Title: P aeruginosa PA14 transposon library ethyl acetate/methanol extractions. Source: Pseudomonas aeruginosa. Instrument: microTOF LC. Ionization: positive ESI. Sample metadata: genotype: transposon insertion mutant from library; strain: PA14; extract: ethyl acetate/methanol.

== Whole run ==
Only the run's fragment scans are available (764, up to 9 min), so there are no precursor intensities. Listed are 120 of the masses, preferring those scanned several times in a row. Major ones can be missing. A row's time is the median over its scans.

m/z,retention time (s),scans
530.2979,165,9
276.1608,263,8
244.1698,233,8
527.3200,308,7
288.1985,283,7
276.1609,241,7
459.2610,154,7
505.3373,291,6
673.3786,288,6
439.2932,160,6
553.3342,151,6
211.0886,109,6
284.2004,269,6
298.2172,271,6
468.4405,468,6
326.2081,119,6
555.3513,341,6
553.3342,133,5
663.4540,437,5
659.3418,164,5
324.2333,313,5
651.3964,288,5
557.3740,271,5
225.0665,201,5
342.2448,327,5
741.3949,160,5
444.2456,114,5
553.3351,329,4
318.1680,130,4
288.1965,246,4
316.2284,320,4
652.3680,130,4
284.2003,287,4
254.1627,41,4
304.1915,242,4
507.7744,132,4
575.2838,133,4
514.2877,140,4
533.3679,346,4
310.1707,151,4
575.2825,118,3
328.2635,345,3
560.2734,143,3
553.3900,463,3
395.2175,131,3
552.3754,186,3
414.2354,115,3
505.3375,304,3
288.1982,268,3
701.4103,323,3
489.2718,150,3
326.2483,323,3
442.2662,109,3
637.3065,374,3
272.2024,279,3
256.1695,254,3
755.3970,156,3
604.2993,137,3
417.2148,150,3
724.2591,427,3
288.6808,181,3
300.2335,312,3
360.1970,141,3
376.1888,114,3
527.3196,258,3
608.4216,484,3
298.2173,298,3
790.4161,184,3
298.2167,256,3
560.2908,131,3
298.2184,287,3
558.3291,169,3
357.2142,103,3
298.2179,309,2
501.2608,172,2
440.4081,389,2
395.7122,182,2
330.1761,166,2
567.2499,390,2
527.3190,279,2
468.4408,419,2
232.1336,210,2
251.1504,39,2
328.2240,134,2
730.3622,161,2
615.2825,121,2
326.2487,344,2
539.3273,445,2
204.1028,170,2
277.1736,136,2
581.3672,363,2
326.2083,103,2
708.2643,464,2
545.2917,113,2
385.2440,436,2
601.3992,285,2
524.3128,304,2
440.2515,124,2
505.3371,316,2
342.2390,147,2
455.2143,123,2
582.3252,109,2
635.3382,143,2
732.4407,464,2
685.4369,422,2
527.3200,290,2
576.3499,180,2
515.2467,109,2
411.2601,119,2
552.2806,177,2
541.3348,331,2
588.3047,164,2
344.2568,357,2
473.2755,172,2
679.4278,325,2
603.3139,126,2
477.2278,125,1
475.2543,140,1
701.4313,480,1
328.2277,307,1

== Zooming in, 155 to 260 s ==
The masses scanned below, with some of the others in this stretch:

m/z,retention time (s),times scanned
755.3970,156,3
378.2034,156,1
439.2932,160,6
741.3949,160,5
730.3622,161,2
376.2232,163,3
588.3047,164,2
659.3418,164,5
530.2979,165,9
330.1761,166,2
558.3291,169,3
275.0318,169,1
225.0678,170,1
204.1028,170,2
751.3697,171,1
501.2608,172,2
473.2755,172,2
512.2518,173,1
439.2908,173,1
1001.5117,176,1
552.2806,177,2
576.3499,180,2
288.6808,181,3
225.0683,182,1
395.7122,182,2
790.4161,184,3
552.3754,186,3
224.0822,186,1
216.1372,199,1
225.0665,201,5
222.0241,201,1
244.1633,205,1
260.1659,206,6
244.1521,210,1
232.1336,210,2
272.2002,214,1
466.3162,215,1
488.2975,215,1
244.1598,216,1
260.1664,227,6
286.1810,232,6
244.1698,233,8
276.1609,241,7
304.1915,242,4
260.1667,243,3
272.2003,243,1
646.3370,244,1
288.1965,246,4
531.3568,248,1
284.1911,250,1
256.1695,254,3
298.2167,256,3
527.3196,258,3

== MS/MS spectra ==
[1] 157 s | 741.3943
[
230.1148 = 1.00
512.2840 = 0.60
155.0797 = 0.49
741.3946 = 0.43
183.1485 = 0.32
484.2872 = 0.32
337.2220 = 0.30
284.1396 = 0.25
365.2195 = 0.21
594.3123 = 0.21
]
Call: [M+H]+ of C36H52N8O9; a weak lead is CCC(C)C(NC(=O)C1CCCN1C(=O)CNC(=O)C1CCCN1C(=O)C(N)Cc1ccccc1)C(=O)N1CCCC1C(=O)NC(CC(N)=O)C(=O)O or something close to it. (p = 0.68). Likely class: Polypeptides.
Peak assignments: m/z 741.3946 precursor; m/z 284.1396 C16H18N3O2+; m/z 183.1485 C10H19N2O+

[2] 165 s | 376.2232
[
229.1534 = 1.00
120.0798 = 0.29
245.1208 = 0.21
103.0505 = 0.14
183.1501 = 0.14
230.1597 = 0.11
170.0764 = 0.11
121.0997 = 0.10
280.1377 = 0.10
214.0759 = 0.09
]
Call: Ion formula probably C20H30N3O4+. (p = 0.58).
Peak assignments: m/z 229.1534 C11H21N2O3+ loss of C9H9NO; m/z 183.1501 C10H19N2O+ loss of C10H11NO3; m/z 121.0997 C9H13+; m/z 120.0798 C8H10N+; m/z 103.0505 C3H7N2O2+
Ranked candidates for C20H29N3O4 [M+H]+: 0.38 Phe-Pro-Ile, CCC(C)C(NC(=O)C1CCCN1C(=O)C(N)Cc1ccccc1)C(=O)O; 0.08 CC(C)C(NC(=O)C1CCN(C(=O)C(N)Cc2ccccc2)CC1)C(=O)O; 0.54 other

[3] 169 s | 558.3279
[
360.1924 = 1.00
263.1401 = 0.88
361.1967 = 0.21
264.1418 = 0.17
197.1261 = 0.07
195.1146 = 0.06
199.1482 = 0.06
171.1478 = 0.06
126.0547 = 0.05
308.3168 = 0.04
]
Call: Likely CC(C)C(N)C(=O)NC(C(=O)N1CCCC1C(=O)N1CCCC1C(=O)NC(Cc1ccccc1)C(=O)O)C(C)C or a close isomer (C29H43N5O6, [M+H]+). (p = 0.75). Likely class: Polypeptides.
Peak assignments: m/z 360.1924 C19H26N3O4+ loss of C10H18N2O2; m/z 199.1482 C15H19+; m/z 126.0547 C6H8NO2+

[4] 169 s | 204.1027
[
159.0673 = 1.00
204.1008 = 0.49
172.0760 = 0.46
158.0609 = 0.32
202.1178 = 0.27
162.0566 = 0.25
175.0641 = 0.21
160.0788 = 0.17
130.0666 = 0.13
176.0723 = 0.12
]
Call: Reads as calcium adduct ion (CaC9H19NNa+). (p = 0.77)

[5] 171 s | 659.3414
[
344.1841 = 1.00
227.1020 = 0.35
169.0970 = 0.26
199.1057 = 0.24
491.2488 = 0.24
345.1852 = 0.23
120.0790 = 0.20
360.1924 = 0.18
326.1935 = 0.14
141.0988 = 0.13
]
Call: Ion formula probably C32H47N6O9+. This scan alone may not settle the call. (p = 0.74).
Peak assignments: m/z 169.0970 C8H13N2O2+; m/z 120.0790 C8H10N+
Ranked candidates for C32H46N6O9 [M+H]+: 0.15 CC(N)C(=O)N1CCCC1C(=O)NC(Cc1ccccc1)C(=O)N1CCCC1C(=O)NC(CCC(=O)O)C(=O)NC(C(=O)O)C(C)C (in silico); 0.85 other

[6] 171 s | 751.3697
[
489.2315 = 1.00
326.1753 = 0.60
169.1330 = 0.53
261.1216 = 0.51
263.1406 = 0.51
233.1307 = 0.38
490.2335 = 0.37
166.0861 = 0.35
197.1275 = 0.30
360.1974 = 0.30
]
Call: Likely CC(C)C(NC(=O)C1CCCN1C(=O)C(N)Cc1ccc(O)cc1)C(=O)NC(CCC(=O)O)C(=O)N1CCCC1C(=O)NC(Cc1ccccc1)C(=O)O or a close isomer (C38H50N6O10, [M+H]+). (p = 0.74). Likely class: Carboxylic acids and derivatives.
Peak assignments: m/z 326.1753 C20H24NO3+; m/z 197.1275 C10H17N2O2+; m/z 169.1330 C9H17N2O+; m/z 166.0861 C9H12NO2+

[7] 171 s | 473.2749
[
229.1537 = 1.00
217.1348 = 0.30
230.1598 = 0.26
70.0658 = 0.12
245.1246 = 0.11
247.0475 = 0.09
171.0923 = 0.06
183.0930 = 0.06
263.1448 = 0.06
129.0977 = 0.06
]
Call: Ion C25H37N4O5+, likely [M+H]+ of C25H36N4O5; structure open. (p = 0.82). Likely class: Polypeptides. This scan alone may not settle the call.
Peak assignments: m/z 263.1448 C19H19O+; m/z 245.1246 C9H17N4O4+; m/z 229.1537 C11H21N2O3+; m/z 217.1348 C13H17N2O+; m/z 183.0930 C12H11N2+; m/z 171.0923 C11H11N2+; m/z 70.0658 C4H8N+
Ranked candidates for C25H36N4O5 [M+H]+: 0.15 CCC(C)C(NC(=O)C1CCCN1C(=O)C(Cc1ccccc1)NC(=O)C1CCCN1)C(=O)O (in silico); 0.03 CC(C)CC(NC(=O)C1CCCN1C(=O)C(Cc1ccccc1)NC(=O)C1CCCN1)C(=O)O (in silico); 0.82 other

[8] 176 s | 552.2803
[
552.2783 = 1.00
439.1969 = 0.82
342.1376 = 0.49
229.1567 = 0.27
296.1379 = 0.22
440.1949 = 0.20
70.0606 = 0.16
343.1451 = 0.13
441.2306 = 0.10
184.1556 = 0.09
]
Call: Ion formula probably C27H39N5NaO6+. This ion alone may not settle the call. (p = 0.67).
Peak assignments: m/z 552.2783 precursor; m/z 184.1556 C8H18N5+

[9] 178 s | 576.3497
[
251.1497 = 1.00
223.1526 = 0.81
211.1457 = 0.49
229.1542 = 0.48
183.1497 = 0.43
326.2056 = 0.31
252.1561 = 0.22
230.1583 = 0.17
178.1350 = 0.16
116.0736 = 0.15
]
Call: Ion formula probably C28H46N7O6+. (p = 0.71).
Peak assignments: m/z 229.1542 C11H21N2O3+; m/z 183.1497 C10H19N2O+; m/z 178.1350 C10H16N3+
Ranked candidates for C28H45N7O6 [M+H]+: 0.16 CC(C)CC(NC(=O)C1CCCN1C(=O)C(CC(C)C)NC(=O)C(N)Cc1cnc[nH]1)C(=O)N1CCCC1C(=O)O; 0.07 CC(C)CC(N)C(=O)NC(Cc1cnc[nH]1)C(=O)N1CCCC1C(=O)NC(CC(C)C)C(=O)N1CCCC1C(=O)O (in silico); 0.06 CCC(C)C(NC(=O)C1CCCN1C(=O)C(NC(=O)C(N)Cc1cnc[nH]1)C(C)CC)C(=O)N1CCCC1C(=O)O (in silico); 0.71 other

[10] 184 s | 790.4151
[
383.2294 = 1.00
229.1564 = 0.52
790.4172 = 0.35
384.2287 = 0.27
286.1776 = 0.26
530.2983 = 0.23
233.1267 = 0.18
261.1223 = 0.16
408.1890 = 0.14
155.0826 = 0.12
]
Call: [M+H]+ of C41H55N7O9; a weak lead is CCC(C)C(NC(=O)C1CCCN1C(=O)CNC(=O)C1CCCN1C(=O)C(Cc1ccccc1)NC(=O)C1CCCN1C(=O)C(N)Cc1ccc(O)cc1)C(=O)O or something close to it. (p = 0.69).
Peak assignments: m/z 790.4172 precursor; m/z 155.0826 C7H11N2O2+

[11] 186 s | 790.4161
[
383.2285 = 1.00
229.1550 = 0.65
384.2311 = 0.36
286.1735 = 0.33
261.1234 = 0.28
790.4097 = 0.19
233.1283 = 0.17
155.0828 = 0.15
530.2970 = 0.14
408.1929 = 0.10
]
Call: [M+H]+ of C41H55N7O9; a weak lead is CCC(C)C(NC(=O)C1CCCN1C(=O)CNC(=O)C1CCCN1C(=O)C(Cc1ccccc1)NC(=O)C1CCCN1C(=O)C(N)Cc1ccc(O)cc1)C(=O)O or something close to it. (p = 0.69).
Peak assignments: m/z 790.4097 precursor; m/z 261.1234 C14H17N2O3+; m/z 233.1283 C13H17N2O2+; m/z 229.1550 C11H21N2O3+; m/z 155.0828 C7H11N2O2+

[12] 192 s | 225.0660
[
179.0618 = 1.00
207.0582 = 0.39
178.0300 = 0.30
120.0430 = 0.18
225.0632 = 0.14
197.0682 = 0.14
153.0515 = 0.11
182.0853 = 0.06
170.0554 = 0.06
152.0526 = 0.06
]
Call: Likely phenazine-1-carboxylic acid, O=C(O)c1cccc2nc3ccccc3nc12 (C13H8N2O2, [M+H]+). This scan alone may not settle the call. (p = 0.79).
Peak assignments: m/z 225.0632 precursor; m/z 179.0618 C12H7N2+ loss of CH2O2; m/z 120.0430 C7H6NO+ loss of C6H3NO
Ranked candidates for C13H8N2O2 [M+H]+: 0.79 phenazine-1-carboxylic acid, O=C(O)c1cccc2nc3ccccc3nc12; 0.21 other

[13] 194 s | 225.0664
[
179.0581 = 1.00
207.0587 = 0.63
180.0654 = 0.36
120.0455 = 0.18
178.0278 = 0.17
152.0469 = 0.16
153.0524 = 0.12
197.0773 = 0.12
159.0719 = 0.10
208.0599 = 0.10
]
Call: Ion formula probably C13H9N2O2+. This scan alone may not settle the call.

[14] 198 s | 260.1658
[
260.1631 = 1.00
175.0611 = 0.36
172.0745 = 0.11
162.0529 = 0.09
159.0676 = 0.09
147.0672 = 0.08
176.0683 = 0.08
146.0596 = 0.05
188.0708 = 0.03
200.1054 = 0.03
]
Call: Reads as calcium adduct ion (CaC15H26N+). (p = 0.70)

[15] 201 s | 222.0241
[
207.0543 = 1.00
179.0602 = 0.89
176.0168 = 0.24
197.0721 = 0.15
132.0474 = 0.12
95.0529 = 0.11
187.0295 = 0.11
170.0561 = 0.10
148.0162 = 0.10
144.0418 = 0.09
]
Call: Ion formula probably C10H8NO3S+. This scan alone may not settle the call. Much of the strong signal is not assigned to this ion.

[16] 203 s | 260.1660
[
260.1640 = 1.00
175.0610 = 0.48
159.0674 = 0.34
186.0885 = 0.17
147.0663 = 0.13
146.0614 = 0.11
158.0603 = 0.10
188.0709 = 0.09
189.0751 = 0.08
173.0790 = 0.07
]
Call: Reads as calcium adduct ion (CaC15H26N+). (p = 0.70)

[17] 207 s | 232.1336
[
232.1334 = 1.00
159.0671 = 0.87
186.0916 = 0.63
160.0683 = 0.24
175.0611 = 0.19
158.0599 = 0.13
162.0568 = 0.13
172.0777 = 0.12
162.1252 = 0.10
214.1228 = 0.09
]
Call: Ion formula probably C14H18NO2+. (p = 0.83).
Peak assignments: m/z 232.1334 precursor; m/z 214.1228 C14H16NO+ loss of H2O; m/z 186.0916 C12H12NO+ loss of C2H6O; m/z 172.0777 C11H10NO+ loss of C3H8O; m/z 162.0568 C9H8NO2+ loss of C5H10; m/z 158.0599 C10H8NO+ loss of C4H10O

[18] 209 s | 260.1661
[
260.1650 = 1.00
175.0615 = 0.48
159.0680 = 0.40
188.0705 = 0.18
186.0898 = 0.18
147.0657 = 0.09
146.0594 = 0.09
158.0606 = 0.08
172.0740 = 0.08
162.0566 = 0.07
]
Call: Reads as calcium adduct ion (CaC15H26N+). (p = 0.70)

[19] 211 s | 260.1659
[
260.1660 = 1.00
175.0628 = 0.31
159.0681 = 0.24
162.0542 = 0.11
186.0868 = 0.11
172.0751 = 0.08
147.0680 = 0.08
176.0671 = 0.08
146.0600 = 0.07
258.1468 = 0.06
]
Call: Reads as calcium adduct ion (CaC15H26N+). (p = 0.70)

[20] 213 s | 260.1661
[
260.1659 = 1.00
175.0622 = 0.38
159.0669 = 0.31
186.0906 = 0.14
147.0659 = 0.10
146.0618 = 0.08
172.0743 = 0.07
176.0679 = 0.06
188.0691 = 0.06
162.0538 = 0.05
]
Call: Reads as calcium adduct ion (CaC15H26N+). (p = 0.70)

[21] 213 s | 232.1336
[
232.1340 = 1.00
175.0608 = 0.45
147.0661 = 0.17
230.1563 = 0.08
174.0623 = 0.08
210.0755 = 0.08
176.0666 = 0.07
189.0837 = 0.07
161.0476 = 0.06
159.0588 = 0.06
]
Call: Ion C14H18NO2+, likely [M+H]+ of C14H17NO2; structure open. (p = 0.73).
Ranked candidates for C14H17NO2 [M+H]+: 0.09 3-hydroxy-2-pentyl-1H-quinolin-4-one, CCCCCc1nc2ccccc2c(O)c1O (in silico); 0.03 1-pentylisoquinoline-6,7-diol, CCCCCc1nccc2cc(O)c(O)cc12; 0.88 other

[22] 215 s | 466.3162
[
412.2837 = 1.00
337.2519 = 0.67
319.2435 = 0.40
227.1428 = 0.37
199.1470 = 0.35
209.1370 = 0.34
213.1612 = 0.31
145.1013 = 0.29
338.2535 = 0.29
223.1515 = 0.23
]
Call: Likely glycocholic acid, CC(CCC(=O)NCC(=O)O)C1CCC2C3C(O)CC4CC(O)CCC4(C)C3CC(O)C12C (C26H43NO6, [M+H]+). (p = 0.82). Likely class: Steroids and steroid derivatives.
Peak assignments: m/z 412.2837 C26H38NO3+ loss of 3 H2O; m/z 337.2519 C24H33O+; m/z 319.2435 C24H31+; m/z 227.1428 C16H19O+; m/z 223.1515 C10H23O5+; m/z 209.1370 C9H21O5+; m/z 199.1470 C15H19+; m/z 145.1013 C11H13+
Ranked candidates for C26H43NO6 [M+H]+: 0.82 glycocholic acid, CC(CCC(=O)NCC(=O)O)C1CCC2C3C(O)CC4CC(O)CCC4(C)C3CC(O)C12C; 0.18 other

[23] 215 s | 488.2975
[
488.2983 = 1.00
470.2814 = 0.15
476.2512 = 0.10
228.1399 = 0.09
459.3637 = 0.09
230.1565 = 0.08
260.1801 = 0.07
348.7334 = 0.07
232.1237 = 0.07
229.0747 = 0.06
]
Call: Appears at about the same time as scan 22, and together they fit one molecule, C26H43NO6, as [M+H]+ there and [M+Na]+ here. So this ion is probably C26H43NNaO6+.
Peak assignments: m/z 488.2983 precursor; m/z 230.1565 C15H20NO+; m/z 228.1399 C15H18NO+
Ranked candidates for C26H43NO6 [M+Na]+: 0.14 glycocholic acid, CC(CCC(=O)NCC(=O)O)C1CCC2C3C(O)CC4CC(O)CCC4(C)C3CC(O)C12C; 0.86 other

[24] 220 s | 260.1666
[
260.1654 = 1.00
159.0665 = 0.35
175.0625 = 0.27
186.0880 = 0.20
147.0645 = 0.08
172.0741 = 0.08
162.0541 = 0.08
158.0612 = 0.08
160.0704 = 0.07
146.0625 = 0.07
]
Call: Reads as calcium adduct ion (CaC15H26N+). (p = 0.70)

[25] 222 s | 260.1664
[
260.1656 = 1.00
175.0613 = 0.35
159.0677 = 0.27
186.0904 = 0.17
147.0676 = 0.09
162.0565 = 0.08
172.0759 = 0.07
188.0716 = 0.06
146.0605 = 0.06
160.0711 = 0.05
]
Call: Reads as calcium adduct ion (CaC15H26N+). (p = 0.70)

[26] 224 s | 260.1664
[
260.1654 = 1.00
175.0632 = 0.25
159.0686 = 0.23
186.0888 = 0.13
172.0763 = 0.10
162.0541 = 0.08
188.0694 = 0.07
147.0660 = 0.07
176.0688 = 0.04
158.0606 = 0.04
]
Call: Reads as calcium adduct ion (CaC15H26N+). (p = 0.70)

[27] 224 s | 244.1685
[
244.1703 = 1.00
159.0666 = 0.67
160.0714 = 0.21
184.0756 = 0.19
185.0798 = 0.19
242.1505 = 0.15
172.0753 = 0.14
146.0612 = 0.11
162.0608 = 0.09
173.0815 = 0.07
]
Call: Ion C16H22NO+, likely [M+H]+ of C16H21NO; structure open. (p = 0.86). Likely class: Quinolines and derivatives.
Peak assignments: m/z 244.1703 precursor; m/z 172.0753 C11H10NO+ loss of C5H12; m/z 146.0612 C9H8NO+ loss of C7H14
Ranked candidates for C16H21NO [M+H]+: 0.13 HHQ, CCCCCCCc1cc(=O)c2ccccc2[nH]1; 0.87 other

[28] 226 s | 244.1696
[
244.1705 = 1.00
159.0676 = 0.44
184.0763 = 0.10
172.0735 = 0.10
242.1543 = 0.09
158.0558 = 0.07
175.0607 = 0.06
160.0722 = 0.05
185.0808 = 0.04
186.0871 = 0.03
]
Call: Best structure, with high confidence: HHQ, CCCCCCCc1cc(=O)c2ccccc2[nH]1 (C16H21NO, [M+H]+).

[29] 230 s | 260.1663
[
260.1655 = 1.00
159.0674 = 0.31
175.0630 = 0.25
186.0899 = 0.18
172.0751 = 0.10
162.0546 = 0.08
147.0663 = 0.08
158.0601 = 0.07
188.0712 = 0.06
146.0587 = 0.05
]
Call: Reads as calcium adduct ion (CaC15H26N+). (p = 0.70)

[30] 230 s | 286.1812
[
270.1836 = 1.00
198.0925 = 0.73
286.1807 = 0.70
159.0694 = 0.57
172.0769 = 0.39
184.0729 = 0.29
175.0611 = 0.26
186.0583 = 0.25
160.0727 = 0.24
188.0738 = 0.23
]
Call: Ion C18H24NO2+, likely [M+H]+ of C18H23NO2; structure open.

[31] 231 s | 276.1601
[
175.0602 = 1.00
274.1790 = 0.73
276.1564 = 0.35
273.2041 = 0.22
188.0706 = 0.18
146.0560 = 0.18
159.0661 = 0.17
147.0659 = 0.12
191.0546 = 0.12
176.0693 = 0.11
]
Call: Ion C16H22NO3+, likely [M+H]+ of C16H21NO3; structure open. Much of the strong signal is not assigned to this ion.

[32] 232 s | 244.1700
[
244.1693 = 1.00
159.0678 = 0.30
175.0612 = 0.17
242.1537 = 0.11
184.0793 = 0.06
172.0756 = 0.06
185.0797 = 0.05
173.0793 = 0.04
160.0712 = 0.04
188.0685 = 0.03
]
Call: Ion formula probably C16H22NO+. This scan alone may not settle the call.

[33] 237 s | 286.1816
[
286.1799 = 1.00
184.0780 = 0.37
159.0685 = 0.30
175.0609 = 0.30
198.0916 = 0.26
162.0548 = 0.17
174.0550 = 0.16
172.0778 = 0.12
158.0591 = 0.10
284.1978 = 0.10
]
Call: Composition C18H24NO2+; not identified further. (p = 1.00). Likely class: Quinolines and derivatives.
Peak assignments: m/z 286.1799 precursor; m/z 198.0916 C13H12NO+ loss of C5H12O; m/z 174.0550 C10H8NO2+ loss of C8H16; m/z 162.0548 C9H8NO2+ loss of C9H16; m/z 158.0591 C10H8NO+ loss of C8H16O

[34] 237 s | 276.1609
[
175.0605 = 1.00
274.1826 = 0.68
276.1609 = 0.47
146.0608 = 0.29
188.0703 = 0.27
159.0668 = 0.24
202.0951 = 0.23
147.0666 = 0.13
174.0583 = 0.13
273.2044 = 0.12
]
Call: Ion C16H22NO3+, likely [M+H]+ of C16H21NO3; structure open. Much of the strong signal is not assigned to this ion.

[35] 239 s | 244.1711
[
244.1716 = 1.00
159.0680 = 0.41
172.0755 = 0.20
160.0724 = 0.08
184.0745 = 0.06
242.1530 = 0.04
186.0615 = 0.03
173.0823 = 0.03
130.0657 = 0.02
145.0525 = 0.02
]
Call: Likely HHQ, CCCCCCCc1cc(=O)c2ccccc2[nH]1 (C16H21NO, [M+H]+). This scan alone may not settle the call. (p = 0.87).
Peak assignments: m/z 244.1716 precursor; m/z 172.0755 C11H10NO+ (*CCc1cc(=O)c2ccccc2[nH]1); m/z 130.0657 C9H8N+ loss of C7H14O
Ranked candidates for C16H21NO [M+H]+: 0.87 HHQ, CCCCCCCc1cc(=O)c2ccccc2[nH]1; 0.13 other

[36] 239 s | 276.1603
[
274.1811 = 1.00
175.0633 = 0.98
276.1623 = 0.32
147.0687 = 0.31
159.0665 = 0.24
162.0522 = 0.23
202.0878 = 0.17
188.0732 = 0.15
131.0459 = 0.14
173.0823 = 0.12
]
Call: Ion formula probably C16H22NO3+. (p = 0.77).
Peak assignments: m/z 276.1623 precursor; m/z 202.0878 C12H12NO2+ loss of C4H10O

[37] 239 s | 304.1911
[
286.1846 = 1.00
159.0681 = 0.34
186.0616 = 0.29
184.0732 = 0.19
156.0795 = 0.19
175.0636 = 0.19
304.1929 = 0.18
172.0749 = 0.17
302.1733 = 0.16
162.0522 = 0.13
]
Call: Ion formula probably C18H26NO3+. This scan alone may not settle the call.

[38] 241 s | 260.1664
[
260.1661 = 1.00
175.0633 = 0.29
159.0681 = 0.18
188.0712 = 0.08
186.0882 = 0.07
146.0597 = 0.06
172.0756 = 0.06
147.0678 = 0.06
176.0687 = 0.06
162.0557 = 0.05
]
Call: Reads as calcium adduct ion (CaC15H26N+). (p = 0.70)

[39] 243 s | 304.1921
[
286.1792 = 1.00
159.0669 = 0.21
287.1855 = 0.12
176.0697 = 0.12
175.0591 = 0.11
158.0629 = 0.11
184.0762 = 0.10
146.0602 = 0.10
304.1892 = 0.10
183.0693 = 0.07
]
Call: Ion formula probably C18H26NO3+. (p = 0.82).
Peak assignments: m/z 304.1892 precursor; m/z 286.1792 C18H24NO2+ loss of H2O; m/z 176.0697 C10H10NO2+ loss of C8H16O; m/z 146.0602 C9H8NO+ loss of C9H18O2

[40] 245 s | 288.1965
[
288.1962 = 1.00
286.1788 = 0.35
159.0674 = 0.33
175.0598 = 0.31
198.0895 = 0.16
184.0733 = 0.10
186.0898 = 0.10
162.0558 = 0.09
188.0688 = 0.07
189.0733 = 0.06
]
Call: Composition C18H26NO2+; not identified further.

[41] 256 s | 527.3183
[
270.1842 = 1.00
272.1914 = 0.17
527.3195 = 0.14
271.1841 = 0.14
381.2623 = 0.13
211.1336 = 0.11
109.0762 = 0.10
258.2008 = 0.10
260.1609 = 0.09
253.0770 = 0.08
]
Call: [M+Na]+ of C26H48O9; a weak lead is Rha-C10-C10, CCCCCCCC(CC(=O)O)OC(=O)CC(CCCCCCC)OC1OC(C)C(O)C(O)C1O or something close to it. This scan alone may not settle the call. (p = 0.68).
Peak assignments: m/z 527.3195 precursor; m/z 211.1336 C12H19O3+
Ranked candidates for C26H48O9 [M+Na]+: 0.33 Rha-C10-C10, CCCCCCCC(CC(=O)O)OC(=O)CC(CCCCCCC)OC1OC(C)C(O)C(O)C1O; 0.67 other

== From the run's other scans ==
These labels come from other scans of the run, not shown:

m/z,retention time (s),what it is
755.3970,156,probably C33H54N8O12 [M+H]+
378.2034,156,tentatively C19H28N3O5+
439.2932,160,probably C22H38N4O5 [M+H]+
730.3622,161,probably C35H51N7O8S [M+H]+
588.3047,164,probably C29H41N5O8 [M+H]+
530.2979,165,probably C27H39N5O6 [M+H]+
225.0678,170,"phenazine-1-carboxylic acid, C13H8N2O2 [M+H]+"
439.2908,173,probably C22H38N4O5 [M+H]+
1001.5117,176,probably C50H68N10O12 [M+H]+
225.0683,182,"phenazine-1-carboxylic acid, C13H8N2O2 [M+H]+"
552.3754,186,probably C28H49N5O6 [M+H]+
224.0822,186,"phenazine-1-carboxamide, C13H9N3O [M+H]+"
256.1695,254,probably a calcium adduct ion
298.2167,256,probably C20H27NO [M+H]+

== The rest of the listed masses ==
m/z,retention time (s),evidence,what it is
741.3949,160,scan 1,"tentatively CCC(C)C(NC(=O)C1CCCN1C(=O)CNC(=O)C1CCCN1C(=O)C(N)Cc1ccccc1)C(=O)N1CCCC1C(=O)NC(CC(N)=O)C(=O)O or an isomer, C36H52N8O9 [M+H]+"
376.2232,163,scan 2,tentatively C20H30N3O4+
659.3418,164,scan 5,tentatively C32H47N6O9+
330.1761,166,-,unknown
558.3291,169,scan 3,"likely CC(C)C(N)C(=O)NC(C(=O)N1CCCC1C(=O)N1CCCC1C(=O)NC(Cc1ccccc1)C(=O)O)C(C)C or an isomer, C29H43N5O6 [M+H]+"
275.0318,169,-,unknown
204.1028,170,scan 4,probably a calcium adduct ion
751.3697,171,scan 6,"likely CC(C)C(NC(=O)C1CCCN1C(=O)C(N)Cc1ccc(O)cc1)C(=O)NC(CCC(=O)O)C(=O)N1CCCC1C(=O)NC(Cc1ccccc1)C(=O)O or an isomer, C38H50N6O10 [M+H]+"
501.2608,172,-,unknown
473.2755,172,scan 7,probably C25H36N4O5 [M+H]+
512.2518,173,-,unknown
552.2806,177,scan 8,tentatively C27H39N5NaO6+
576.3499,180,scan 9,tentatively C28H46N7O6+
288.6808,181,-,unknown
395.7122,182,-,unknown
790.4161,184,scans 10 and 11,"tentatively CCC(C)C(NC(=O)C1CCCN1C(=O)CNC(=O)C1CCCN1C(=O)C(Cc1ccccc1)NC(=O)C1CCCN1C(=O)C(N)Cc1ccc(O)cc1)C(=O)O or an isomer, C41H55N7O9 [M+H]+"
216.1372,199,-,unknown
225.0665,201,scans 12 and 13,"likely phenazine-1-carboxylic acid, C13H8N2O2 [M+H]+"
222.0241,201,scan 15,tentatively C10H8NO3S+ (the spectrum may be mixed)
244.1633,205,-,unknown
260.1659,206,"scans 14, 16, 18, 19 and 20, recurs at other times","probably a calcium adduct ion (perhaps background, or a peak's tail)"
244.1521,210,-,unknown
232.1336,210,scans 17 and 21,probably C14H17NO2 [M+H]+
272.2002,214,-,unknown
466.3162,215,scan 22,"likely glycocholic acid, C26H43NO6 [M+H]+"
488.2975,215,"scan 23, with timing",probably [M+Na]+ of the molecule that gives 466.3162 (likely glycocholic acid)
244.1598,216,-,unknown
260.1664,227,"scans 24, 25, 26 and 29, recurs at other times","probably a calcium adduct ion (perhaps background, or a peak's tail)"
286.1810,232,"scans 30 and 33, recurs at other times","probably C18H23NO2 [M+H]+ (perhaps background, or a peak's tail)"
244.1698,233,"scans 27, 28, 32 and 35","likely HHQ, C16H21NO [M+H]+"
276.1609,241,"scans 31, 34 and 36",probably C16H21NO3 [M+H]+ (the spectrum may be mixed)
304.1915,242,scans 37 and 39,tentatively C18H26NO3+
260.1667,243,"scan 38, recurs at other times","probably a calcium adduct ion (perhaps background, or a peak's tail)"
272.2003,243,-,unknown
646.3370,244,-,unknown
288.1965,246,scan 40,probably C18H26NO2+
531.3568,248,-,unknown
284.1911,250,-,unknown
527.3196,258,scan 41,"tentatively Rha-C10-C10 or an isomer, C26H48O9 [M+Na]+"

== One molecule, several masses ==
- At 215 s, 2 masses probably come from one molecule, likely glycocholic acid (C26H43NO6): 466.3162 [M+H]+ and 488.2975 [M+Na]+.